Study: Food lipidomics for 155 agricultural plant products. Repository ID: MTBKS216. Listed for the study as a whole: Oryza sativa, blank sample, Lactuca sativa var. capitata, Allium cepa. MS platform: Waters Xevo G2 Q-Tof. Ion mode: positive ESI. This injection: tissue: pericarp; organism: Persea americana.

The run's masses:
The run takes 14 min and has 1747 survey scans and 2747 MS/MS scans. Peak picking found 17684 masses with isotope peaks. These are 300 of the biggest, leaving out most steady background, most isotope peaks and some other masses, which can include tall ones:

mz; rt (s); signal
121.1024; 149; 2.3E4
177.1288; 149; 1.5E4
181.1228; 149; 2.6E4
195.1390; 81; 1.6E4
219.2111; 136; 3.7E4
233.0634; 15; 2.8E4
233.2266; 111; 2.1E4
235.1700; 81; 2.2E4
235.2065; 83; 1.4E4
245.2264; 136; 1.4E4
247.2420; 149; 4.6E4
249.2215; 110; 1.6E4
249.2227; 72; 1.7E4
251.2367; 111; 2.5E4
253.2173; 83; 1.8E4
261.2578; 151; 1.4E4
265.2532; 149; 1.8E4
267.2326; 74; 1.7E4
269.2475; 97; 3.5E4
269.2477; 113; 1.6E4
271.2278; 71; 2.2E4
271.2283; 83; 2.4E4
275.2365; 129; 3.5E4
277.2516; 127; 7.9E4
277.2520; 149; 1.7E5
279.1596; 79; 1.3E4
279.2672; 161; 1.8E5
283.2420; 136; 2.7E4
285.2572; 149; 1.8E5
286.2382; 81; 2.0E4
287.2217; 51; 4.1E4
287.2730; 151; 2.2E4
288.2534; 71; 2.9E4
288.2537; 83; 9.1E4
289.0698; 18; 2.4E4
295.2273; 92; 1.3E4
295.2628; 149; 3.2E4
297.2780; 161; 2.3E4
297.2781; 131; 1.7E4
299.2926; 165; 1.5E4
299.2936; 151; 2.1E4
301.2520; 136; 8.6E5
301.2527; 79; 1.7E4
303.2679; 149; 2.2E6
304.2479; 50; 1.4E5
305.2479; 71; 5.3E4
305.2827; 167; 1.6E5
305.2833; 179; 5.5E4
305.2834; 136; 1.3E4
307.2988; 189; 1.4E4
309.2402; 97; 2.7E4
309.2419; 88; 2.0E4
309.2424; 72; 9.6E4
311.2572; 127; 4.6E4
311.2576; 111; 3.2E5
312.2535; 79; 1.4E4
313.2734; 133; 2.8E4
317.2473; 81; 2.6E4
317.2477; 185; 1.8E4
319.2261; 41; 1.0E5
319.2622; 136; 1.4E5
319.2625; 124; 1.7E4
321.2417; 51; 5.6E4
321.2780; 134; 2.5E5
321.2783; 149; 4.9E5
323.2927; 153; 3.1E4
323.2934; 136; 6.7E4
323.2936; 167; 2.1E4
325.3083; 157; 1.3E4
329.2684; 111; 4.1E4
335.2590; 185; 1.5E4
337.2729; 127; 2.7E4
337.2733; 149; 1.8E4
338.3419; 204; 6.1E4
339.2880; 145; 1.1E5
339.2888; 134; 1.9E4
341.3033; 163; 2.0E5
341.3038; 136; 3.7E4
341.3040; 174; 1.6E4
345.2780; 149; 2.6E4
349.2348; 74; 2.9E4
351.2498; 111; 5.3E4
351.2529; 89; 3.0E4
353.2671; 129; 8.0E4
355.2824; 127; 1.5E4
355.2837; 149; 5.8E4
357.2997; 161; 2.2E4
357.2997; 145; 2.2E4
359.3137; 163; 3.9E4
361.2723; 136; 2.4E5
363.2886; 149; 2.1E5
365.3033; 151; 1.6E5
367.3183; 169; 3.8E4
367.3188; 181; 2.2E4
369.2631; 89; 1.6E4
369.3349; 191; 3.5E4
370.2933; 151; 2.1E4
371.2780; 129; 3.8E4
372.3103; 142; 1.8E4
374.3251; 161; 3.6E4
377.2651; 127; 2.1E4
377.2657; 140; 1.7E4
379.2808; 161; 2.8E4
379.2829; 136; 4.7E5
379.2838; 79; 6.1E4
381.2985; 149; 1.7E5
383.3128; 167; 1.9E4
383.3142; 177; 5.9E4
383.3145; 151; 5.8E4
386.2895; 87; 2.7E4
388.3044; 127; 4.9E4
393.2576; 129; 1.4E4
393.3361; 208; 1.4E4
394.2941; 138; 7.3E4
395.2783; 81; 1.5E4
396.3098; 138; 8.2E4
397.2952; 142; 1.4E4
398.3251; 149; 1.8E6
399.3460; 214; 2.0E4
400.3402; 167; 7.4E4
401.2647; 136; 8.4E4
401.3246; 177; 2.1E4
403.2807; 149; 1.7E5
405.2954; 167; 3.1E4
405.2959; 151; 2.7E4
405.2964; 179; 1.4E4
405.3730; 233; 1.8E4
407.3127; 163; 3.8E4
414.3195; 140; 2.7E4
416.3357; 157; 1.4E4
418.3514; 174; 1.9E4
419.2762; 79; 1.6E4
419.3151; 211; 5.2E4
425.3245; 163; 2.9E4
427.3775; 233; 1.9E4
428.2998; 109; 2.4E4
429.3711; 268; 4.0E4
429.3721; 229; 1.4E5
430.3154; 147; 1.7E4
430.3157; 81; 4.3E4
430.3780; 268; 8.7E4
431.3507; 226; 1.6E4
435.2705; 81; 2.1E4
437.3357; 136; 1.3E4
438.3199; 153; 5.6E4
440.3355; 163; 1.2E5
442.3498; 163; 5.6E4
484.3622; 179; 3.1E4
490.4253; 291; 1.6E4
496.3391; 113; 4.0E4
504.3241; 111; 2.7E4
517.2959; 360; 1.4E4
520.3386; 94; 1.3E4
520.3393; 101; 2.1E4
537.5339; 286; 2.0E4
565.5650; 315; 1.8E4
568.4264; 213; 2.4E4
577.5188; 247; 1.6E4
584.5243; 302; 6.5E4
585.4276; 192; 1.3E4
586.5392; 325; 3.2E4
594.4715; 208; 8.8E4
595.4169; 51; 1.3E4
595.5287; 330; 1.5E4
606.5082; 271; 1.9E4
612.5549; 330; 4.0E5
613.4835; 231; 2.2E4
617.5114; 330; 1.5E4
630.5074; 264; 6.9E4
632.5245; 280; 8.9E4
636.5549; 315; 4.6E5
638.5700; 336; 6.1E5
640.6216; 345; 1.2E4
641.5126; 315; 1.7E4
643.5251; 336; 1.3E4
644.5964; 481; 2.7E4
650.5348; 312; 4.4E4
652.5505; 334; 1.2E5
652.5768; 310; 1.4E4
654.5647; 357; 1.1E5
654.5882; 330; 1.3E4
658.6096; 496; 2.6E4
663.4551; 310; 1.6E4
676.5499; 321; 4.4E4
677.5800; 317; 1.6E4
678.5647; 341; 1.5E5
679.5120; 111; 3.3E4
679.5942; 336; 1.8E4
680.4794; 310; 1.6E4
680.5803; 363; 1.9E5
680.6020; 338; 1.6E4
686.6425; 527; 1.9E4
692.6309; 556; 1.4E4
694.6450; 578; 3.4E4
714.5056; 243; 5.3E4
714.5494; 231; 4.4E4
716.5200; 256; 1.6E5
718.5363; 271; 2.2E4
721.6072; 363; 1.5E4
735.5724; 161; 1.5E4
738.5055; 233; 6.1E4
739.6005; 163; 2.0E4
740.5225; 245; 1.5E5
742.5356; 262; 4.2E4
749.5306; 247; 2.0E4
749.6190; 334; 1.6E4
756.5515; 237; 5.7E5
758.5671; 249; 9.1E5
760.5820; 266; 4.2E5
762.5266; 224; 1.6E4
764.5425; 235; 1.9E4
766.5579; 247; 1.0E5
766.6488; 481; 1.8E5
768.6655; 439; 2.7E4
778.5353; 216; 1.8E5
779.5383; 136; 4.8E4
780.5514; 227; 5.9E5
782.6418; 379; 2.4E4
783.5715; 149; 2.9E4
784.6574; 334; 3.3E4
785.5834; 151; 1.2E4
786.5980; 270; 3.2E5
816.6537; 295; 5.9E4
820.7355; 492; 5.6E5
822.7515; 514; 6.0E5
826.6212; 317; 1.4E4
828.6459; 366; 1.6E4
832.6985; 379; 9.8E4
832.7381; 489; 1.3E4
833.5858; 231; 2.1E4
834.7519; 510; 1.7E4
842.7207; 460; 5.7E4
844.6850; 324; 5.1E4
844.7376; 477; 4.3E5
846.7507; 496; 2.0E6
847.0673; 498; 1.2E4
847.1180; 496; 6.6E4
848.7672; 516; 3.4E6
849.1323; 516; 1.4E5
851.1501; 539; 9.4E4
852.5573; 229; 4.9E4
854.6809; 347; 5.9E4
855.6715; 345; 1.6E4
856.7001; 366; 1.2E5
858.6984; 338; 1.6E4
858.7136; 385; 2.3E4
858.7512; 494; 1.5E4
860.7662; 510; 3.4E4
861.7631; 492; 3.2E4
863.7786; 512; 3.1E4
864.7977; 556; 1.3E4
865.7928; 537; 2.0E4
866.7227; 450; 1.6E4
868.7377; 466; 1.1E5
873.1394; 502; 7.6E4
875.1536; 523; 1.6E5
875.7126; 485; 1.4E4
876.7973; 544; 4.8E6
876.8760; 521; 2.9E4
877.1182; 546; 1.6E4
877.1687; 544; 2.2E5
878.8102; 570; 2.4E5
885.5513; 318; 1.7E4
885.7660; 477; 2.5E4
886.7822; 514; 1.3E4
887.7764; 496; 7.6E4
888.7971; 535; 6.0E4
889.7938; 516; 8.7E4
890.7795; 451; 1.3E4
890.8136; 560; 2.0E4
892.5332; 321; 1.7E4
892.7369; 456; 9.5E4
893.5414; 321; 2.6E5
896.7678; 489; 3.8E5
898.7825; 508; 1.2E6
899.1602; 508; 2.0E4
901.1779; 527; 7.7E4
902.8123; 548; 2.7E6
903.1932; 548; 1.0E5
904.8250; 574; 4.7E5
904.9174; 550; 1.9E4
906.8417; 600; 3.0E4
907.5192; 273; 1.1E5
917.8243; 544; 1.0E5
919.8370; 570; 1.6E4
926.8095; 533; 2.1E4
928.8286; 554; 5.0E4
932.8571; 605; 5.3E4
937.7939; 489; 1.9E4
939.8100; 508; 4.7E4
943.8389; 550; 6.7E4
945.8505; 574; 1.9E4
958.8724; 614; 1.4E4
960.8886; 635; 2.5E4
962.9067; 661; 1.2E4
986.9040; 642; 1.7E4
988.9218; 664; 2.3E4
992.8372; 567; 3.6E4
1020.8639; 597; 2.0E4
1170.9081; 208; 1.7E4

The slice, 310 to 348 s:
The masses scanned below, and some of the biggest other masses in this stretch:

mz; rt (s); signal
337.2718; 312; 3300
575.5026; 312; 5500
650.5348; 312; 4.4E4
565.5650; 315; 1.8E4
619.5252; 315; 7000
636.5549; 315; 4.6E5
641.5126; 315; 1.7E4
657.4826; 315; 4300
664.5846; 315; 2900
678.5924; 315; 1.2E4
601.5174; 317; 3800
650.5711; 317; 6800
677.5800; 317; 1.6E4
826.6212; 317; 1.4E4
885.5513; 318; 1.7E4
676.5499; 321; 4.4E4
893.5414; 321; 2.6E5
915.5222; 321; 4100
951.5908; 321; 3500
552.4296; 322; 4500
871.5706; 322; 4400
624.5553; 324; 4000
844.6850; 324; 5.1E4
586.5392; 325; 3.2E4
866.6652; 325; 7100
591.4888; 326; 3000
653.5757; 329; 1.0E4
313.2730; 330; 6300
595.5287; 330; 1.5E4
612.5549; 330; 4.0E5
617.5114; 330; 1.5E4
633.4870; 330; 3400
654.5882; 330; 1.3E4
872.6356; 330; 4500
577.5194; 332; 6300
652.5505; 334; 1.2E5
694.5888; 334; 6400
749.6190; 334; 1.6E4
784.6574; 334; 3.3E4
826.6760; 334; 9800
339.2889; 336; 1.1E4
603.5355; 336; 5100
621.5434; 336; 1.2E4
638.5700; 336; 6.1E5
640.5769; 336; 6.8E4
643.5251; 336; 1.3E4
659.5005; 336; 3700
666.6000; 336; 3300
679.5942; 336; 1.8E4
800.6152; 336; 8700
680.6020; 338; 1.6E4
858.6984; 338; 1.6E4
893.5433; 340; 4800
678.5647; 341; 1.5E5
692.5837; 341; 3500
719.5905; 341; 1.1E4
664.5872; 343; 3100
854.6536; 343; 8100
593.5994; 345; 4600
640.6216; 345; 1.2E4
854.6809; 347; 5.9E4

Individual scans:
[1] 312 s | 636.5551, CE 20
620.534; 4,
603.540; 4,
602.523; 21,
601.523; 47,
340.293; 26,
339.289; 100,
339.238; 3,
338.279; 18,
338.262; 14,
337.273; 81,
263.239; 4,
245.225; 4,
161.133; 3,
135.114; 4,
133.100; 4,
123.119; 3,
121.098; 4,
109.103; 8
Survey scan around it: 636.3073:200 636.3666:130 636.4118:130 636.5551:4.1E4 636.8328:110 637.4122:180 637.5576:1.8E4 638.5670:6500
DG 18:1_18:2, C39H70O5, [M+NH4]+; diacylglycerol by its class-specific fragments.

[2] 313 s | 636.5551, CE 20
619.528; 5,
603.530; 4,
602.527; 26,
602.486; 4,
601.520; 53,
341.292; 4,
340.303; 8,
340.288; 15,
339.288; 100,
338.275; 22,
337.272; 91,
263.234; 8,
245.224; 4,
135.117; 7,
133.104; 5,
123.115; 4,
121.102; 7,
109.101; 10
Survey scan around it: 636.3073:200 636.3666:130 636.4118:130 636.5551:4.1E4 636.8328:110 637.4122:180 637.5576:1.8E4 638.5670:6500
The fragments point to diacylglycerol: DG 18:1_18:2, C39H70O5, [M+NH4]+. Chain lengths come from the fragments; sn-positions and double-bond positions are open.

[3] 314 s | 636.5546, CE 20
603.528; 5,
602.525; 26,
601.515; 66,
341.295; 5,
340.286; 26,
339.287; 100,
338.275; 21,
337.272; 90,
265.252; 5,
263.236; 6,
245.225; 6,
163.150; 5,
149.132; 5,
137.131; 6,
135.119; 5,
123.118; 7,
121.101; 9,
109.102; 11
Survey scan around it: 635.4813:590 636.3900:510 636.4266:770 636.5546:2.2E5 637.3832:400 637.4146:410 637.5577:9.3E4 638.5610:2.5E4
Composition C39H74NO5+; not identified further.

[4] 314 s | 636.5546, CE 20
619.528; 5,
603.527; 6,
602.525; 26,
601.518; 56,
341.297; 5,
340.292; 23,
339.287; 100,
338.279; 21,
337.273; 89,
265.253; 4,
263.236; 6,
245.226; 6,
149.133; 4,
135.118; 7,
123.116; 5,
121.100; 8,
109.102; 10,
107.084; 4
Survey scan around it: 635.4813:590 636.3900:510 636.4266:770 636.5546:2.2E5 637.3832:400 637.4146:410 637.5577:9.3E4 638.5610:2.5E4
Fragments are those of a diacylglycerol. Mass fits DG 18:1_18:2, C39H70O5, as [M+NH4]+.

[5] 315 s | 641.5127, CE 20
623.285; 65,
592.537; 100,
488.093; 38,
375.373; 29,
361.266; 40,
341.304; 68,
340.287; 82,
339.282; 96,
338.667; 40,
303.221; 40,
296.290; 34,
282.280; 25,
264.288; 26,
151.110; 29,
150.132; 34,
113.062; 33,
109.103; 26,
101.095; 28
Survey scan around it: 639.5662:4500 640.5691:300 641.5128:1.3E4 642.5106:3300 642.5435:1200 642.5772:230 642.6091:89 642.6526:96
Elutes with scan 1, and the two masses fit one molecule, C39H70O5, as [M+NH4]+ there and [M+Na]+ here. The ion is then C39H70NaO5+.

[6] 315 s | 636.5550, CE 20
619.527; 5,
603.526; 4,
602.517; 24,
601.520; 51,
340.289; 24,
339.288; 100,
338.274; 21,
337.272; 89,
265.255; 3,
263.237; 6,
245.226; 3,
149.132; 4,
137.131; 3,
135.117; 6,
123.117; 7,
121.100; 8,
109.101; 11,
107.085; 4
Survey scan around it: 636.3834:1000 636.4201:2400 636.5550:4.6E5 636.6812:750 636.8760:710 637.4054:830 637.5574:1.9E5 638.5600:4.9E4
Composition C39H74NO5+; not identified further.

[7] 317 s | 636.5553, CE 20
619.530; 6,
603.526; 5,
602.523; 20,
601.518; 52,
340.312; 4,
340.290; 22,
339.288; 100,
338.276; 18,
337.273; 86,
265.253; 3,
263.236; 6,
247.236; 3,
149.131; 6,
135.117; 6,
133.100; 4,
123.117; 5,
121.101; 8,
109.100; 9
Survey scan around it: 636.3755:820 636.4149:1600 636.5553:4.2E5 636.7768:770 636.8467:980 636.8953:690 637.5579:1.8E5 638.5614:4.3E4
Lipid: DG 18:1_18:2 (C39H70O5, [M+NH4]+).

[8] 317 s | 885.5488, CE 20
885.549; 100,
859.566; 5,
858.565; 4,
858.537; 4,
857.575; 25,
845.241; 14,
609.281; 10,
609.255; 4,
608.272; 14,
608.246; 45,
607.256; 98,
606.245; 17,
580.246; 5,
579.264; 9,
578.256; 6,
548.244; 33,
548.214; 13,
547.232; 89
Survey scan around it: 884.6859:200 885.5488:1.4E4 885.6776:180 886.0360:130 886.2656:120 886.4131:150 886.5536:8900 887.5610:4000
Ion C55H73N4O6+, likely [M+H]+ of C55H72N4O6; structure open. A better scan would help confirm this.

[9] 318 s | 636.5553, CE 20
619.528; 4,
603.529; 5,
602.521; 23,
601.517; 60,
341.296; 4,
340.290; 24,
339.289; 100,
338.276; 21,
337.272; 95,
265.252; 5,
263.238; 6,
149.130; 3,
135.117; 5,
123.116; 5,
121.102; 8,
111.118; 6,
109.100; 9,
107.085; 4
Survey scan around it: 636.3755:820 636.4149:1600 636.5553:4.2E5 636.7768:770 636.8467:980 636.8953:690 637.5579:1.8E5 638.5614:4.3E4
[M+NH4]+ of DG 18:1_18:2, C39H70O5 (rule-based lipid annotation). Chain lengths come from the fragments; sn-positions and double-bond positions are open.

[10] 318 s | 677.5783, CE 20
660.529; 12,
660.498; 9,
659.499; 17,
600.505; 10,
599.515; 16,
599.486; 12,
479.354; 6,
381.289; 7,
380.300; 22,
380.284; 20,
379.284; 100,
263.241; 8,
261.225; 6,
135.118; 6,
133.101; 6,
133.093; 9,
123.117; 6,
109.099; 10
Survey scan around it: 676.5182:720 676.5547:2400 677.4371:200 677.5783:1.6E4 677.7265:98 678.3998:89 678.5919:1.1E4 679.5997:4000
Best ion formula, uncertain: C41H77N2O5+. Another ion of the same compound would help confirm this.

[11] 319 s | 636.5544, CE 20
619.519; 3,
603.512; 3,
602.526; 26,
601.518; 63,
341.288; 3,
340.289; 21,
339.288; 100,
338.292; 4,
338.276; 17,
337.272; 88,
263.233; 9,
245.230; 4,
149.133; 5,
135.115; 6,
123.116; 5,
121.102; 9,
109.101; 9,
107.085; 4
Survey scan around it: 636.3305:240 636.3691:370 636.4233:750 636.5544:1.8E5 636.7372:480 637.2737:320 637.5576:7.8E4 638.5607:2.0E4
Lipid: DG 18:1_18:2 (C39H70O5, [M+NH4]+). Chain lengths come from the fragments; sn-positions and double-bond positions are open.

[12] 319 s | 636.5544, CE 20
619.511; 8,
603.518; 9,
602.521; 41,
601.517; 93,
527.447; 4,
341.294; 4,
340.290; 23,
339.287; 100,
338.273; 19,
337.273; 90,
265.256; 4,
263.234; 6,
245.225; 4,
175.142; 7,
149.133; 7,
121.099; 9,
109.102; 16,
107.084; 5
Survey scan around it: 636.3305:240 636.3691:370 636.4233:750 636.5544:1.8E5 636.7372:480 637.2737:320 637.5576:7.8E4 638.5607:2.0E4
[M+NH4]+ of DG 18:1_18:2, C39H70O5 (rule-based lipid annotation). Chain lengths come from the fragments; sn-positions and double-bond positions are open.

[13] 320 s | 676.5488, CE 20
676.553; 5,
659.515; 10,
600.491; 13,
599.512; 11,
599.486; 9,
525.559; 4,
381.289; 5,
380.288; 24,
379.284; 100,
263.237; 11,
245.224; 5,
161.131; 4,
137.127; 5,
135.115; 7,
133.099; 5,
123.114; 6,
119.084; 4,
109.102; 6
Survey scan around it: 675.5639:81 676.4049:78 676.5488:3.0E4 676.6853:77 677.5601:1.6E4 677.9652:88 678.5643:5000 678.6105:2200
Best ion formula, uncertain: C41H74NO6+. A better scan would help confirm this.

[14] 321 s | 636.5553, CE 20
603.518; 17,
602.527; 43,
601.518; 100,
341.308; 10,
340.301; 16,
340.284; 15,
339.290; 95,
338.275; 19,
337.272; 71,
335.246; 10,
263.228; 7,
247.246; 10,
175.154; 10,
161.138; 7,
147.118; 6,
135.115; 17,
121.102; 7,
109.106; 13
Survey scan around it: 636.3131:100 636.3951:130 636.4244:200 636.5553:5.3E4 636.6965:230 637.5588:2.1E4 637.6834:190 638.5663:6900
DG 18:1_18:2, C39H70O5, [M+NH4]+; diacylglycerol by its class-specific fragments. Chain lengths come from the fragments; sn-positions and double-bond positions are open.

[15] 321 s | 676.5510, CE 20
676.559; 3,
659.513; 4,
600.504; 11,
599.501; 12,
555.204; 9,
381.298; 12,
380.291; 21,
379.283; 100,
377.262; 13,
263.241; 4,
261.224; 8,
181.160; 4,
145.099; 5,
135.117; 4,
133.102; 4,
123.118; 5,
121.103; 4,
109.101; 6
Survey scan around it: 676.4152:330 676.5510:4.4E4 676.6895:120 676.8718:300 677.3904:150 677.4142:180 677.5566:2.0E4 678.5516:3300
Best ion formula, uncertain: C41H74NO6+.

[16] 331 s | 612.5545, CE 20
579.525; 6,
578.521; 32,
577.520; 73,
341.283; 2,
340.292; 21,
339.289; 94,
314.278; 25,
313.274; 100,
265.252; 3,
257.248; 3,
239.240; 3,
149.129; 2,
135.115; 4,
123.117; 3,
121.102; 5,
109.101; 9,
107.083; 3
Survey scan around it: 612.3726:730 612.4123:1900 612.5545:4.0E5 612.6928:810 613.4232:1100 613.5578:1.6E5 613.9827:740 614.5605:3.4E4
Level 3: DG 16:0_18:1 | C37H70O5 | [M+NH4]+.

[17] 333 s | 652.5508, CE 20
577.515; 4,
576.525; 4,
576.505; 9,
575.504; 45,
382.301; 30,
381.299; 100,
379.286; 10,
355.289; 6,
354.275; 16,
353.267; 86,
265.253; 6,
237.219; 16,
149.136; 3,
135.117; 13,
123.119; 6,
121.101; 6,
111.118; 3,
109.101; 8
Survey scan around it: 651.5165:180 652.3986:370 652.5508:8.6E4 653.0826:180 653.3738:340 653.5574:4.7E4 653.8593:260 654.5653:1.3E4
Ion C39H74NO6+, likely [M+NH4]+ of C39H70O6; structure open.

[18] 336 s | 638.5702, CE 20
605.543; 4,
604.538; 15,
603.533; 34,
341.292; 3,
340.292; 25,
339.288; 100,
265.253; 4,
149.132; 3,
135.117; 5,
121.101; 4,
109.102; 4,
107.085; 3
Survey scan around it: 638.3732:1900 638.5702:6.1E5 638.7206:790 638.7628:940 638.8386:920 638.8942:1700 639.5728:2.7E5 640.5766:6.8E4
Level 3: DG 18:1_18:1 | C39H72O5 | [M+NH4]+. Chain lengths come from the fragments; sn-positions and double-bond positions are open.

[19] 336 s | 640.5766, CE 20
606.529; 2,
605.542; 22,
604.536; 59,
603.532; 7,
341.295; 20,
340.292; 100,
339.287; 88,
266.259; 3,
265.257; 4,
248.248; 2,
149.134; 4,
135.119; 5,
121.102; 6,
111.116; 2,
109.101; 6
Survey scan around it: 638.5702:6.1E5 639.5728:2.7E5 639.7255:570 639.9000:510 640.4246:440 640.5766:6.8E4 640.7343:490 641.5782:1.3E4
Mass differences fit H2O + NH3 to 605.542. Composition C39H76NO5+; not identified further. The selected precursor is its M+2 isotope peak.

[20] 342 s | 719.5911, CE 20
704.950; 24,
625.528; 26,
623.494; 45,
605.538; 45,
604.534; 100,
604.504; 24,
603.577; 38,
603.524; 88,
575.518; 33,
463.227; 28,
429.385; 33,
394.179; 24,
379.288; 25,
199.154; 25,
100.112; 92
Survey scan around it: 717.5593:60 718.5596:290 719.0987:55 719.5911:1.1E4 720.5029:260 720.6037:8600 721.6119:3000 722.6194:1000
Composition C43H79N2O6+; not identified further. Another ion of the same compound would help confirm this.

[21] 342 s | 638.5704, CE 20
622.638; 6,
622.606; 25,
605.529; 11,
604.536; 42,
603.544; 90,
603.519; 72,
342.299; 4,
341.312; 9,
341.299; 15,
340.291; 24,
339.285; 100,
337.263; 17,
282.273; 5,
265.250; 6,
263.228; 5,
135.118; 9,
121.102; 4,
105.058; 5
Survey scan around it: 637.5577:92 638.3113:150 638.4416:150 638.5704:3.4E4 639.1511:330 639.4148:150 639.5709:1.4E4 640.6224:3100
Composition C39H76NO5+; not identified further. Much of the strong signal is not assigned to this ion.

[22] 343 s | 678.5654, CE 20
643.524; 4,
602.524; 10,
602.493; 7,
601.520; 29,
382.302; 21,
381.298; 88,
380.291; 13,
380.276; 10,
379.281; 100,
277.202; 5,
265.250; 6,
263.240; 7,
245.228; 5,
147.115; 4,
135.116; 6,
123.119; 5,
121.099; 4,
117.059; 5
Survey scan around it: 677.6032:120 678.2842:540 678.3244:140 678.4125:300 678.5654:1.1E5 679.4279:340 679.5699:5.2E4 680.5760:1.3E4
Best ion formula, uncertain: C41H76NO6+. A better scan would help confirm this.

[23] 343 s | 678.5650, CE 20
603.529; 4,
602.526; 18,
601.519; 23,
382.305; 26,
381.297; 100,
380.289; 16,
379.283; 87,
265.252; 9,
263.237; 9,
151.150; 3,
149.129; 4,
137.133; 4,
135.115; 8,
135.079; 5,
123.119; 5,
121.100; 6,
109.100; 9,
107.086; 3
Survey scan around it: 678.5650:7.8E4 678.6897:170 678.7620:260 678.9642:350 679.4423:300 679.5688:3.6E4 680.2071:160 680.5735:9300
Best ion formula, uncertain: C41H76NO6+. A better scan would help confirm this.

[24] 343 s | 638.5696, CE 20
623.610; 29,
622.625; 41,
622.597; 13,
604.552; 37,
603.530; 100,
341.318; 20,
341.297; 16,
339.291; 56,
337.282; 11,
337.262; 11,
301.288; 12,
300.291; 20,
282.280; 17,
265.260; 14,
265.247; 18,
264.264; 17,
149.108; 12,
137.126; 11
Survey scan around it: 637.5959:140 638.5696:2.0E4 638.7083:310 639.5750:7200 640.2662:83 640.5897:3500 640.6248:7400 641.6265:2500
Best ion formula, uncertain: C39H76NO5+.

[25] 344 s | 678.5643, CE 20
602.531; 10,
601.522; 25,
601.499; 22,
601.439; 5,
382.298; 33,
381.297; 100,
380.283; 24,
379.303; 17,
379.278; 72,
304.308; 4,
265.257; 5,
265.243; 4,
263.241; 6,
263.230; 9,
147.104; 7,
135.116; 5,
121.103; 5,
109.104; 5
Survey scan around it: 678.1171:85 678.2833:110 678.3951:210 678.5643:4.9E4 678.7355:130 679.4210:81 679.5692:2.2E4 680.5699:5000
Best ion formula, uncertain: C41H76NO6+. A better scan would help confirm this.

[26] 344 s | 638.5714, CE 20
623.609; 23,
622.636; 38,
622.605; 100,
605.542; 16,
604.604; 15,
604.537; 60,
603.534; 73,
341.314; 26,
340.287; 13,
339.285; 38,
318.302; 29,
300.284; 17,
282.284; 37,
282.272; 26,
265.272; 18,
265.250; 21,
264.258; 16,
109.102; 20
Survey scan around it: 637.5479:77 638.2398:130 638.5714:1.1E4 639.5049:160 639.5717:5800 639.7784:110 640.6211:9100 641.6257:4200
Mass differences fit H2O + NH3 to 603.534. Best ion formula, uncertain: C39H76NO5+. Much of the strong signal is not assigned to this ion.

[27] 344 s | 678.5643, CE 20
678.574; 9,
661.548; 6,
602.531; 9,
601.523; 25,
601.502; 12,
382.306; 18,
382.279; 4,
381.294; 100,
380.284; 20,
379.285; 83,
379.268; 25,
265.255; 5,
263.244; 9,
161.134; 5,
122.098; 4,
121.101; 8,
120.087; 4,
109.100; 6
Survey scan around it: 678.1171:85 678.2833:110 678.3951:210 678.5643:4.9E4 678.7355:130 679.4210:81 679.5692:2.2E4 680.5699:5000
Best ion formula, uncertain: C41H76NO6+. A better scan would help confirm this.

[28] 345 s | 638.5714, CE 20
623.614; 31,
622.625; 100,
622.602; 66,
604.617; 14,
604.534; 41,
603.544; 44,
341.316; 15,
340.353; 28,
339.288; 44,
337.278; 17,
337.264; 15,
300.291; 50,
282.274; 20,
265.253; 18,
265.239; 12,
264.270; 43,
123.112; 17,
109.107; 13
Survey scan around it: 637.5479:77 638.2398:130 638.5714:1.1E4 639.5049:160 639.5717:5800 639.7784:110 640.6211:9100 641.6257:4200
Best ion formula, uncertain: C39H76NO5+. Much of the strong signal is not assigned to this ion.

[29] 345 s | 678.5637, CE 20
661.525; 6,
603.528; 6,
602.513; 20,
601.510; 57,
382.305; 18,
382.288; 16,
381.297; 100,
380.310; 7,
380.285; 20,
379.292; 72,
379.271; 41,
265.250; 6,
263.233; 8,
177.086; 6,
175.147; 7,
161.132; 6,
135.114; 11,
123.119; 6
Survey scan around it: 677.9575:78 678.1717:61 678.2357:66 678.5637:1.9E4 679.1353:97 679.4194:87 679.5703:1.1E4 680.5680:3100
Best ion formula, uncertain: C41H76NO6+. A better scan would help confirm this.

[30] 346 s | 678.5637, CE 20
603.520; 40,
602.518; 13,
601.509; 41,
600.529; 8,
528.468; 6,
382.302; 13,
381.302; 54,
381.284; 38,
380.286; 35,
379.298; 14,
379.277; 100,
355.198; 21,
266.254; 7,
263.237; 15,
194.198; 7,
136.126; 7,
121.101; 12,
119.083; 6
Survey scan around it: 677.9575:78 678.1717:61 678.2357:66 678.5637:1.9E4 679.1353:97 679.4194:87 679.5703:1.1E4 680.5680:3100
Best ion formula, uncertain: C41H76NO6+.

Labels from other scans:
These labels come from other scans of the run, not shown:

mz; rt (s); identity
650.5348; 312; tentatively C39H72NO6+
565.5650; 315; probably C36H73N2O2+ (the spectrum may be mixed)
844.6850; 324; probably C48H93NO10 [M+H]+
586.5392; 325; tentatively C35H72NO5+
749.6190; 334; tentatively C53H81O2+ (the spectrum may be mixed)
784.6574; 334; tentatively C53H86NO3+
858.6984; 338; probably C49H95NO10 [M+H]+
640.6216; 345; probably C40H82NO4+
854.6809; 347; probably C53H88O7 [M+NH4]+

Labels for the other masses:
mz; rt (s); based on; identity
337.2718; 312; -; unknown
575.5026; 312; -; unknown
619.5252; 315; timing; probably [M+H]+ of the molecule that gives 636.5549 (DG 18:1_18:2)
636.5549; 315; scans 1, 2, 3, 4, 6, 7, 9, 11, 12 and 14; DG 18:1_18:2, C39H70O5 [M+NH4]+
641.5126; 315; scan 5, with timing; probably [M+Na]+ of the molecule that gives 636.5549 (DG 18:1_18:2)
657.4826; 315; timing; probably [M+K]+ of the molecule that gives 636.5549 (DG 18:1_18:2)
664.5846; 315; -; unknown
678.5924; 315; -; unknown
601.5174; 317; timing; probably [M+H-H2O]+ of the molecule that gives 636.5549 (DG 18:1_18:2)
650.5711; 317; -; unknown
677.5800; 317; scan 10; tentatively C41H77N2O5+
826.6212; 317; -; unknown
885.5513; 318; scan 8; probably C55H72N4O6 [M+H]+
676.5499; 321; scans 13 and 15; tentatively C41H74NO6+
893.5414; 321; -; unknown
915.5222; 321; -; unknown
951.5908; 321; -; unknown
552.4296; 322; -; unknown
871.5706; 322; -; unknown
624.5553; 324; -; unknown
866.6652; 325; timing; probably [M+Na]+ of the molecule that gives 844.6850 (C48H93NO10)
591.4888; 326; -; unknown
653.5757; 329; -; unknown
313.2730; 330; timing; probably an in-source fragment of the molecule that gives 612.5549 (DG 16:0_18:1)
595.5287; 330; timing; probably [M+H]+ of the molecule that gives 612.5549 (DG 16:0_18:1)
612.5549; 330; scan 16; DG 16:0_18:1, C37H70O5 [M+NH4]+
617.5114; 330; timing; probably [M+Na]+ of the molecule that gives 612.5549 (DG 16:0_18:1)
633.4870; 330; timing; probably [M+K]+ of the molecule that gives 612.5549 (DG 16:0_18:1)
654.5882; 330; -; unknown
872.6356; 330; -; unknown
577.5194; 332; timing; probably [M+H-H2O]+ of the molecule that gives 612.5549 (DG 16:0_18:1)
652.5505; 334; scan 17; probably C39H70O6 [M+NH4]+
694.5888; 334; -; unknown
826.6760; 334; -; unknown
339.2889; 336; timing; probably an in-source fragment of the molecule that gives 638.5700 (DG 18:1_18:1)
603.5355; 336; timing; probably [M+H-H2O]+ of the molecule that gives 638.5700 (DG 18:1_18:1)
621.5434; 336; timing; probably [M+H]+ of the molecule that gives 638.5700 (DG 18:1_18:1)
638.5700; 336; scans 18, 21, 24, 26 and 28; DG 18:1_18:1, C39H72O5 [M+NH4]+
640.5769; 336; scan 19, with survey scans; probably an isotope peak of 638.5700
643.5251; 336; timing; probably [M+Na]+ of the molecule that gives 638.5700 (DG 18:1_18:1)
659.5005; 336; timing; probably [M+K]+ of the molecule that gives 638.5700 (DG 18:1_18:1)
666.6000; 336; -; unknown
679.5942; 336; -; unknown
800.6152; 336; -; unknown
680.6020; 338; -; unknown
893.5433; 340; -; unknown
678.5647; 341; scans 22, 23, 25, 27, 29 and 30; tentatively C41H76NO6+
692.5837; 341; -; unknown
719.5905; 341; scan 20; probably C43H79N2O6+
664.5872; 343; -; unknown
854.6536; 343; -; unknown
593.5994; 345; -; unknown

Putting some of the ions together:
- At 315 s, 5 masses probably come from one molecule, DG 18:1_18:2 (C39H70O5): 636.5549 [M+NH4]+, 619.5252 [M+H]+, 641.5126 [M+Na]+, 657.4826 [M+K]+ and 601.5174 [M+H-H2O]+.
- At 324 s, 2 masses probably come from one molecule, C48H93NO10: 844.6850 [M+H]+ and 866.6652 [M+Na]+.
- At 330 s, 6 masses probably come from one molecule, DG 16:0_18:1 (C37H70O5): 612.5549 [M+NH4]+, 595.5287 [M+H]+, 617.5114 [M+Na]+, 633.4870 [M+K]+, 577.5194 [M+H-H2O]+ and 313.2730 fragment.
- At 336 s, 6 masses probably come from one molecule, DG 18:1_18:1 (C39H72O5): 638.5700 [M+NH4]+, 621.5434 [M+H]+, 643.5251 [M+Na]+, 659.5005 [M+K]+, 603.5355 [M+H-H2O]+ and 339.2889 fragment.